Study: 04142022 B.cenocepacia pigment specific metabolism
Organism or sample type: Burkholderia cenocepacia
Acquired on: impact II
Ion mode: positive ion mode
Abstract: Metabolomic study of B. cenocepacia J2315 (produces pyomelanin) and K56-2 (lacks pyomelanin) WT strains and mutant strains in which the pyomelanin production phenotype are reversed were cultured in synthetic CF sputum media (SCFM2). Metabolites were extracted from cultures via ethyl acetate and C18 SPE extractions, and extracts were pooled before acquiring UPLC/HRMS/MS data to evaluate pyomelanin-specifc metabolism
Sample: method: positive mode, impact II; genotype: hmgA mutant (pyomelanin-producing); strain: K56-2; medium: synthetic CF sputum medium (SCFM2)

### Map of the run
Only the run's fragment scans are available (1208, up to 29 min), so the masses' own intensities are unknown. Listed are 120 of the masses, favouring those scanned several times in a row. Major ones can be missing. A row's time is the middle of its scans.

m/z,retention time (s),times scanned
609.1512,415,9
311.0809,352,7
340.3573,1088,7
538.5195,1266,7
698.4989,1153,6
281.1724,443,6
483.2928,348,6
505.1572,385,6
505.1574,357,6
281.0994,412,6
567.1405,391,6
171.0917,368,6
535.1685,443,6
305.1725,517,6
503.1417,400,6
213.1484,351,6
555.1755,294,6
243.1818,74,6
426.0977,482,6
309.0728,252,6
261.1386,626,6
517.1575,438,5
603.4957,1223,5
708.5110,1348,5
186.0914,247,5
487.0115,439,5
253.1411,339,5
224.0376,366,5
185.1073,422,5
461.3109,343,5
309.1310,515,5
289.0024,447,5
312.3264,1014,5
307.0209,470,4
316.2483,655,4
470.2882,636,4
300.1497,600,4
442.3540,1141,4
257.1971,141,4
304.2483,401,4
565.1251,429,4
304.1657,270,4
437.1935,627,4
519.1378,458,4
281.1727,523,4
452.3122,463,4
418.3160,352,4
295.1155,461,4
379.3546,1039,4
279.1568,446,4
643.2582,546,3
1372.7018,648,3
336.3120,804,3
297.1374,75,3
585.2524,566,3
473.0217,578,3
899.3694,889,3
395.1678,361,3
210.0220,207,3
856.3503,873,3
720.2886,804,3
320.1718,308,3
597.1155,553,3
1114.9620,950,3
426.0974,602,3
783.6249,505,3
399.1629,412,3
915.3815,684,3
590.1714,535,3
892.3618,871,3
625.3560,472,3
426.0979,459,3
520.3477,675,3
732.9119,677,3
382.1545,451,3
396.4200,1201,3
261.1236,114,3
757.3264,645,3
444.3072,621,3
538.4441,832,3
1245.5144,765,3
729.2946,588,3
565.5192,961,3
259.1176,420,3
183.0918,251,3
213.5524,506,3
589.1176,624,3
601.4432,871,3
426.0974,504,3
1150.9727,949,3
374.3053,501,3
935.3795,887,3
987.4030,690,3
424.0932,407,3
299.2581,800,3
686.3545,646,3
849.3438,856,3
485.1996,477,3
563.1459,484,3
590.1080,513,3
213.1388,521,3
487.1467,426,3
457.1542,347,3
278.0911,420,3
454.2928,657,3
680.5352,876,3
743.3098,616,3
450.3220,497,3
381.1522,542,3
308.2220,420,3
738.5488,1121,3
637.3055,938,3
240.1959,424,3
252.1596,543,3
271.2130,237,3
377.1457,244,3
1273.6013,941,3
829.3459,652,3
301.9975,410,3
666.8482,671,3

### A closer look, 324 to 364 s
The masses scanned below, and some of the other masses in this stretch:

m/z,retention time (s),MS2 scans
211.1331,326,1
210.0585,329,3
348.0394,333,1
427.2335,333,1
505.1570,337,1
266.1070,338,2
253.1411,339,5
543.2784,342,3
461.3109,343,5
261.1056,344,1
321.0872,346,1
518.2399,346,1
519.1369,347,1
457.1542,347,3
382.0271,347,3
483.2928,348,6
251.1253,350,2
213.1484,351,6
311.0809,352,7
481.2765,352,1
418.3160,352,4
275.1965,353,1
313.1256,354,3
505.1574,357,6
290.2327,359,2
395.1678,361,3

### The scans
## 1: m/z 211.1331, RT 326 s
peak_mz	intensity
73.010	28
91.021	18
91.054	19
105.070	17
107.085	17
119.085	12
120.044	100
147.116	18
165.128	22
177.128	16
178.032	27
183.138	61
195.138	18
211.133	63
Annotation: Tentative composition C12H19O3+.

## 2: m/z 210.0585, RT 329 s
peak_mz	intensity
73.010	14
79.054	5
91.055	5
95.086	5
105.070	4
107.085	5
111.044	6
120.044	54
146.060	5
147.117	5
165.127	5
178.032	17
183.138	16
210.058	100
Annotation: [M+H]+ of C10H11NO2S; a weak lead is Aerugine, OCC1CSC(c2ccccc2O)=N1 or something close to it. Estimated probability 0.60. Likely class: Phenols.
Fragment ions:
  210.058 C10H12NO2S+ precursor
  178.032 C9H8NOS+
  146.060 C9H8NO+
  120.044 C7H6NO+
  111.044 C6H7O2+
  107.085 C8H11+
  105.070 C8H9+
  95.086 C7H11+
  91.055 C7H7+
  79.054 C6H7+
  73.010 C3H5S+
Candidates for C10H11NO2S [M+H]+, with the chance of each:
  0.32 Aerugine, OCC1CSC(c2ccccc2O)=N1
  0.04 OCC1CSC(c2cccc(O)c2)=N1 (in silico)
  0.03 OCC1CSC(c2ccc(O)cc2)=N1 (in silico)
  0.61 other

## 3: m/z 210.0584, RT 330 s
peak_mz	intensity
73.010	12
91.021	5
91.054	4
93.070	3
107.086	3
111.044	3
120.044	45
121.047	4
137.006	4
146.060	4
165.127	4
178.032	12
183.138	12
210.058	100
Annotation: Tentative: Aerugine (C10H11NO2S, [M+H]+), OCC1CSC(c2ccccc2O)=N1, or a close isomer. Class: Benzenoids > Phenols.
Fragment ions:
  210.058 C10H12NO2S+ precursor
  178.032 C9H8NOS+
  146.060 C9H8NO+
  137.006 C7H5OS+
  120.044 C7H6NO+
  91.021 C3H7OS+
  73.010 C3H5S+

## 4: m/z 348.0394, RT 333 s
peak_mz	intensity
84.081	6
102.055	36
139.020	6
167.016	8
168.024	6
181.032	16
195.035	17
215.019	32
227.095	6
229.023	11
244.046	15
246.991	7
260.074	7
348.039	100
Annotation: Tentative composition C13H18NO4S3+. Estimated probability 0.53.
Fragment ions:
  348.039 C13H18NO4S3+ precursor
  246.991 C9H11O2S3+
  244.046 C10H14NO2S2+
  229.023 C9H11NO2S2+•
  215.019 C9H11O2S2+
  195.035 C9H9NO2S+•
  181.032 C9H9O2S+
  168.024 C8H8O2S+•
  167.016 C8H7O2S+
  102.055 C4H8NO2+
  84.081 C5H10N+

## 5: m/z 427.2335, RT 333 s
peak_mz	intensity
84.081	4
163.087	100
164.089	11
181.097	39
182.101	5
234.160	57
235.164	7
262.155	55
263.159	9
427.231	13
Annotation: Candidate ion formulas, none certain: C23H31N4O4+, score 0.11.

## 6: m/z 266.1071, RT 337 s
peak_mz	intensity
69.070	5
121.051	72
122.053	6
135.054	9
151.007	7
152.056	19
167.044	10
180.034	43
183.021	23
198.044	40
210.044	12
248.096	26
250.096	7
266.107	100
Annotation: Likely formula C11H15N5OS ([M+H]+, ion C11H16N5OS+). Estimated probability 0.97. Likely class: Imidazopyrimidines.
Fragment ions:
  266.107 C11H16N5OS+ precursor
  248.096 C11H14N5S+
  210.044 C7H8N5OS+
  198.044 C6H8N5OS+
  183.021 C5H5N5OS+•
  180.034 C6H6N5S+
  152.056 C5H6N5O+
  151.007 C5H3N4S+
  135.054 C5H5N5+•
  121.051 C5H5N4+
  69.070 C5H9+
Candidates for C11H15N5OS [M+H]+, with the chance of each:
  0.21 CC(C)=CCNc1nc(S(C)=O)nc2nc[nH]c12 (in silico)
  0.79 other

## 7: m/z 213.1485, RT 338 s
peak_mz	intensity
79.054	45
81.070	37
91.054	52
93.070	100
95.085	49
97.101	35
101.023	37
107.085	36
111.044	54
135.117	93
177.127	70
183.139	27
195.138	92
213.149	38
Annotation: Composition C12H21O3+; not identified further. Estimated probability 1.00.
Fragment ions:
  213.149 C12H21O3+ precursor
  195.138 C12H19O2+
  183.139 C11H19O2+
  177.127 C12H17O+
  135.117 C10H15+
  111.044 C6H7O2+
  107.085 C8H11+
  101.023 C4H5O3+
  97.101 C7H13+
  95.085 C7H11+
  93.070 C7H9+
  91.054 C7H7+
  81.070 C6H9+
  79.054 C6H7+

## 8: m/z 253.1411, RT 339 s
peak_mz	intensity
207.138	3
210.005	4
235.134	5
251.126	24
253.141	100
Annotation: Composition C12H22NaO4+; not identified further.

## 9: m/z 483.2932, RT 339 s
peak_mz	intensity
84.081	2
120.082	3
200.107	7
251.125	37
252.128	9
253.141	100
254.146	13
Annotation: Composition C24H44NaO8+; not identified further. Estimated probability 0.97.
Fragment ions:
  253.141 C12H22NaO4+
  251.125 C12H20NaO4+

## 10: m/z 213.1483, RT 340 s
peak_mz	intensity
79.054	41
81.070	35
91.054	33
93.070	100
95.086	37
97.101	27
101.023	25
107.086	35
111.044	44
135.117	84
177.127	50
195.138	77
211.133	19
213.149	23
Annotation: Composition C12H21O3+; not identified further. Estimated probability 1.00.
Fragment ions:
  213.149 C12H21O3+ precursor
  195.138 C12H19O2+
  177.127 C12H17O+
  135.117 C10H15+
  111.044 C6H7O2+
  107.086 C8H11+
  101.023 C4H5O3+
  97.101 C7H13+
  95.086 C7H11+
  93.070 C7H9+
  91.054 C7H7+
  81.070 C6H9+
  79.054 C6H7+

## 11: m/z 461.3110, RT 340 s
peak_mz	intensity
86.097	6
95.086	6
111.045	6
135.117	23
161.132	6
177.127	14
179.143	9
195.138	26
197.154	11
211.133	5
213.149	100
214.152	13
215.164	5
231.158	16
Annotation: Composition C24H45O8+; not identified further. Estimated probability 1.00.
Fragment ions:
  231.158 C12H23O4+
  215.164 C12H23O3+
  213.149 C12H21O3+
  211.133 C12H19O3+
  197.154 C12H21O2+
  195.138 C12H19O2+
  179.143 C12H19O+
  177.127 C12H17O+
  161.132 C12H17+
  135.117 C10H15+
  111.045 C6H7O2+
  95.086 C7H11+

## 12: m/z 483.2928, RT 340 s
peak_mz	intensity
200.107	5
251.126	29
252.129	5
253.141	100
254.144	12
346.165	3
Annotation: Composition C24H44NaO8+; not identified further. Estimated probability 0.97.
Fragment ions:
  253.141 C12H22NaO4+
  251.126 C12H20NaO4+

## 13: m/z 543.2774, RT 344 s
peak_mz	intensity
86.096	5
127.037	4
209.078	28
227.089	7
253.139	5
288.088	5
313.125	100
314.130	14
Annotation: Low-mass fragments fit 86.096 C5H12N+.

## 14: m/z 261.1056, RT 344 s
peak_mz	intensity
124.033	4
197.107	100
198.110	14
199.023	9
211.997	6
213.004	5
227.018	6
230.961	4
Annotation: Candidate ion formulas, none certain: C14H17N2OS+, score 0.32.

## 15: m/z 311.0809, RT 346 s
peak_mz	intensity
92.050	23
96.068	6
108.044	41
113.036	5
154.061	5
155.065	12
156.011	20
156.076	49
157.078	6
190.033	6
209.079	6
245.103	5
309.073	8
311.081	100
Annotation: [M+H]+ of C12H14N4O4S, probably Sulfadimethoxine, COc1cc(NS(=O)(=O)c2ccc(N)cc2)nc(OC)n1. Estimated probability 0.76. Likely class: Benzene and substituted derivatives.
Fragment ions:
  311.081 C12H15N4O4S+ precursor
  245.103 C12H13N4O2+
  209.079 C9H11N3O3+•
  190.033 C10H8NOS+
  156.076 C6H10N3O2+ (*Nc1cc(OC)nc(OC)n1)
  156.011 C6H6NO2S+ (*S(=O)(=O)c1ccc(N)cc1)
  154.061 C6H8N3O2+ (*Nc1cc(OC)nc(OC)n1)
  108.044 C6H6NO+
  92.050 C6H6N+ (*c1ccc(N)cc1)
Candidates for C12H14N4O4S [M+H]+, with the chance of each:
  0.76 Sulfadimethoxine, COc1cc(NS(=O)(=O)c2ccc(N)cc2)nc(OC)n1
  0.09 sulphamoprine, COc1cc(OC)nc(NS(=O)(=O)c2ccc(N)cc2)n1
  0.05 Sulfadoxine, COc1ncnc(NS(=O)(=O)c2ccc(N)cc2)c1OC
  0.10 other

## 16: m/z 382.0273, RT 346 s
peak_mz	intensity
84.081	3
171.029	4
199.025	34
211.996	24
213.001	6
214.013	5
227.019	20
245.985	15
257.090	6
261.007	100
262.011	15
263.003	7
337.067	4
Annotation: No annotation.

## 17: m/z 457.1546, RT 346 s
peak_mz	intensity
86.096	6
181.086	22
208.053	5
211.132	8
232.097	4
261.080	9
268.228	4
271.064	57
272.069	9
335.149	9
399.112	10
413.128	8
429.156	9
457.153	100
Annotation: Likely formula C22H24N4O5S ([M+H]+, ion C22H25N4O5S+). Estimated probability 0.84.
Fragment ions:
  457.153 C22H25N4O5S+ precursor
  413.128 C20H21N4O4S+
  399.112 C19H19N4O4S+
  335.149 C19H19N4O2+
  271.064 C13H11N4OS+
  261.080 C12H13N4OS+
  232.097 C13H14NO3+
  211.132 C12H19O3+
  208.053 C9H10N3OS+
  181.086 C10H13O3+
  86.096 C5H12N+

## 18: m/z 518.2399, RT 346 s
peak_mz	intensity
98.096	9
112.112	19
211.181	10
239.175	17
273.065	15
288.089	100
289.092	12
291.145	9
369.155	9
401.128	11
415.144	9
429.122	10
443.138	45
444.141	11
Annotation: Low-mass fragments fit 112.112 C7H14N+, 98.096 C6H12N+.

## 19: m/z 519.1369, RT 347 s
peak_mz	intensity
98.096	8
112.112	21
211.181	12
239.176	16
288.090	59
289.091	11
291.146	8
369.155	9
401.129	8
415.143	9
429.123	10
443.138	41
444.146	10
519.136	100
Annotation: Low-mass fragments fit 112.112 C7H14N+, 98.096 C6H12N+.

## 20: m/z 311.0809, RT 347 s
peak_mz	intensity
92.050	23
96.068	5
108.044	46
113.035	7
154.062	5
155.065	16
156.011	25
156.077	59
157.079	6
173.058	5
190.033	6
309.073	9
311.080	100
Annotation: [M+H]+ of C12H14N4O4S, probably Sulfadimethoxine, COc1cc(NS(=O)(=O)c2ccc(N)cc2)nc(OC)n1. Estimated probability 0.76. Likely class: Benzene and substituted derivatives.
Fragment ions:
  156.077 C6H10N3O2+ (*Nc1cc(OC)nc(OC)n1)
  156.011 C6H6NO2S+ (*S(=O)(=O)c1ccc(N)cc1)
  154.062 C6H8N3O2+ (*Nc1cc(OC)nc(OC)n1)
  113.035 C4H5N2O2+
  108.044 C6H6NO+
  92.050 C6H6N+ (*c1ccc(N)cc1)
Candidates for C12H14N4O4S [M+H]+, with the chance of each:
  0.76 Sulfadimethoxine, COc1cc(NS(=O)(=O)c2ccc(N)cc2)nc(OC)n1
  0.09 sulphamoprine, COc1cc(OC)nc(NS(=O)(=O)c2ccc(N)cc2)n1
  0.05 Sulfadoxine, COc1ncnc(NS(=O)(=O)c2ccc(N)cc2)c1OC
  0.10 other

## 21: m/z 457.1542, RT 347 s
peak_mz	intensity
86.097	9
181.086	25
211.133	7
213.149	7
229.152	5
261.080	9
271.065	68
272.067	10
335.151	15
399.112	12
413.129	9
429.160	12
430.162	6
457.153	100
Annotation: Likely formula C22H24N4O5S ([M+H]+, ion C22H25N4O5S+). Estimated probability 0.83.
Fragment ions:
  457.153 C22H25N4O5S+ precursor
  429.160 C21H25N4O4S+
  399.112 C19H19N4O4S+
  271.065 C13H11N4OS+
  261.080 C12H13N4OS+
  211.133 C12H19O3+
  181.086 C10H13O3+
  86.097 C5H12N+

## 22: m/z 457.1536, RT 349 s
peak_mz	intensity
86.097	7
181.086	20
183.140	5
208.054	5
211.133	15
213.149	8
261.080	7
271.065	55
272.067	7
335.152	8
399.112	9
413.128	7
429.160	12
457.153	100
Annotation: Likely formula C22H24N4O5S ([M+H]+, ion C22H25N4O5S+). Estimated probability 0.82.
Fragment ions:
  457.153 C22H25N4O5S+ precursor
  429.160 C21H25N4O4S+
  413.128 C20H21N4O4S+
  399.112 C19H19N4O4S+
  335.152 C21H21NO3+•
  271.065 C13H11N4OS+
  261.080 C12H13N4OS+
  211.133 C12H19O3+
  208.054 C9H10N3OS+
  181.086 C10H13O3+
  86.097 C5H12N+

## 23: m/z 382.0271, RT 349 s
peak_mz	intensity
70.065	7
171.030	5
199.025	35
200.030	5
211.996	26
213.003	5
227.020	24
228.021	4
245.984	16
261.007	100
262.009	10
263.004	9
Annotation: Low-mass fragments fit 70.065 C4H8N+.

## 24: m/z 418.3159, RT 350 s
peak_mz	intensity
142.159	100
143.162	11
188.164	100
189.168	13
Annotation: Candidate ion formulas, none certain: C22H44NO6+, score 0.67. Assuming C22H44NO6+: peaks explained: 188.164 C10H22NO2+, 142.159 C9H20N+.

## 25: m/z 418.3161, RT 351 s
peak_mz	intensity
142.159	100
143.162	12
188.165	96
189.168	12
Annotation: Candidate ion formulas, none certain: C22H44NO6+, score 0.67. Assuming C22H44NO6+: peaks explained: 188.165 C10H22NO2+, 142.159 C9H20N+.

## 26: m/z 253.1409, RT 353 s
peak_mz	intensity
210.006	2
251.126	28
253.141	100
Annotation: Likely formula C12H22O4 ([M+Na]+, ion C12H22NaO4+).

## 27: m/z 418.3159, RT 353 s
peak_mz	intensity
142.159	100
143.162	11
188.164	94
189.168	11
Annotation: Candidate ion formulas, none certain: C22H44NO6+, score 0.66. Assuming C22H44NO6+: fragments: 188.164 C10H22NO2+, 142.159 C9H20N+.

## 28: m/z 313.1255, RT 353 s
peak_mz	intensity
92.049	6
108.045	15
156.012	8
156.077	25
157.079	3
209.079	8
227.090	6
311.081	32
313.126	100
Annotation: Low-mass fragments fit 156.077 C6H10N3O2+, 108.045 C6H6NO+, 92.049 C6H6N+.

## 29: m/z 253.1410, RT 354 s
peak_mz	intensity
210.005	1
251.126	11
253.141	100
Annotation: Likely formula C12H22O4 ([M+Na]+, ion C12H22NaO4+).

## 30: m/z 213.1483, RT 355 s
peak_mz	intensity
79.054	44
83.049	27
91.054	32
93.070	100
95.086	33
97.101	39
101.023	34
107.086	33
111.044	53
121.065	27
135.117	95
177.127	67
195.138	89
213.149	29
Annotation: Composition C12H21O3+; not identified further. This scan alone may not settle the call. Estimated probability 0.98.
Fragment ions:
  213.149 C12H21O3+ precursor
  195.138 C12H19O2+
  177.127 C12H17O+
  135.117 C10H15+
  111.044 C6H7O2+
  107.086 C8H11+
  101.023 C4H5O3+
  97.101 C7H13+
  95.086 C7H11+
  93.070 C7H9+
  91.054 C7H7+
  83.049 C5H7O+
  79.054 C6H7+

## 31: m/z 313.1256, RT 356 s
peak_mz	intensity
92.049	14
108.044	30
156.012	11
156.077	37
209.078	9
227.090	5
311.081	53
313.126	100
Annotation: Low-mass fragments fit 156.077 C6H10N3O2+, 108.044 C6H6NO+, 92.049 C6H6N+.

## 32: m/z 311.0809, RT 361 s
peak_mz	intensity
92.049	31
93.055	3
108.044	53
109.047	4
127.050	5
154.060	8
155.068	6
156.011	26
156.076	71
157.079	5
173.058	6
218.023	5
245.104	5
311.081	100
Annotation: [M+H]+ of C12H14N4O4S, probably Sulfadimethoxine, COc1cc(NS(=O)(=O)c2ccc(N)cc2)nc(OC)n1. Estimated probability 0.78. Likely class: Benzene and substituted derivatives.
Fragment ions:
  311.081 C12H15N4O4S+ precursor
  245.104 C12H13N4O2+
  218.023 C6H8N3O4S+ (*S(=O)(=O)Nc1cc(OC)nc(OC)n1)
  156.076 C6H10N3O2+ (*Nc1cc(OC)nc(OC)n1)
  156.011 C6H6NO2S+ (*S(=O)(=O)c1ccc(N)cc1)
  154.060 C6H8N3O2+ (*Nc1cc(OC)nc(OC)n1)
  127.050 C5H7N2O2+
  108.044 C6H6NO+
  92.049 C6H6N+ (*c1ccc(N)cc1)
Candidates for C12H14N4O4S [M+H]+, with the chance of each:
  0.78 Sulfadimethoxine, COc1cc(NS(=O)(=O)c2ccc(N)cc2)nc(OC)n1
  0.09 sulphamoprine, COc1cc(OC)nc(NS(=O)(=O)c2ccc(N)cc2)n1
  0.05 Sulfadoxine, COc1ncnc(NS(=O)(=O)c2ccc(N)cc2)c1OC
  0.08 other

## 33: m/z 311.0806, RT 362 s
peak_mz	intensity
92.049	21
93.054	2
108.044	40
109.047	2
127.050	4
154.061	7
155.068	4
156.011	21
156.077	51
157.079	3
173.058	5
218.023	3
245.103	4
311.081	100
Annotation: [M+H]+ of Sulfadimethoxine (C12H14N4O4S); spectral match. COc1cc(NS(=O)(=O)c2ccc(N)cc2)nc(OC)n1 Alternative with the same formula: Sulfadoxine (COc1ncnc(NS(=O)(=O)c2ccc(N)cc2)c1OC). Class: Benzenoids / Benzene and substituted derivatives.
Fragment ions:
  311.081 C12H15N4O4S+ precursor
  245.103 C12H13N4O2+
  218.023 C6H8N3O4S+
  156.077 C6H10N3O2+
  156.011 C6H6NO2S+
  154.061 C6H8N3O2+
  127.050 C5H7N2O2+
  108.044 C6H6NO+
  92.049 C6H6N+

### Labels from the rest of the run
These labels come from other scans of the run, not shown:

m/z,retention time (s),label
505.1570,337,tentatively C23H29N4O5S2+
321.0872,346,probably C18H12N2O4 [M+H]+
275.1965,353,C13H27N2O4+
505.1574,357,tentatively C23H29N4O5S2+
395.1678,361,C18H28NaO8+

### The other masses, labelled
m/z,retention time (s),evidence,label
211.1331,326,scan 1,tentatively C12H19O3+
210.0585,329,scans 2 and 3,"tentatively Aerugine or an isomer, C10H11NO2S [M+H]+"
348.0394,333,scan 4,tentatively C13H18NO4S3+
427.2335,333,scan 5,unknown
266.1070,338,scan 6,probably C11H15N5OS [M+H]+
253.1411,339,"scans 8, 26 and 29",probably C12H22O4 [M+Na]+
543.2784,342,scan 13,unknown
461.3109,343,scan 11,C24H45O8+
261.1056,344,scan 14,unknown
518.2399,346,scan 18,unknown
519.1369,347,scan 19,unknown
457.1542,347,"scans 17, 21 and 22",probably C22H24N4O5S [M+H]+
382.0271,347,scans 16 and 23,unknown
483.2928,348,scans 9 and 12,C24H44NaO8+
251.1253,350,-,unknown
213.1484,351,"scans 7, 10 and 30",C12H21O3+
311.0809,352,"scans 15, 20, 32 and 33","likely Sulfadimethoxine, C12H14N4O4S [M+H]+, often an added standard"
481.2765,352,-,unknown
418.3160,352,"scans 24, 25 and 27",unknown
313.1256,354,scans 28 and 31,unknown
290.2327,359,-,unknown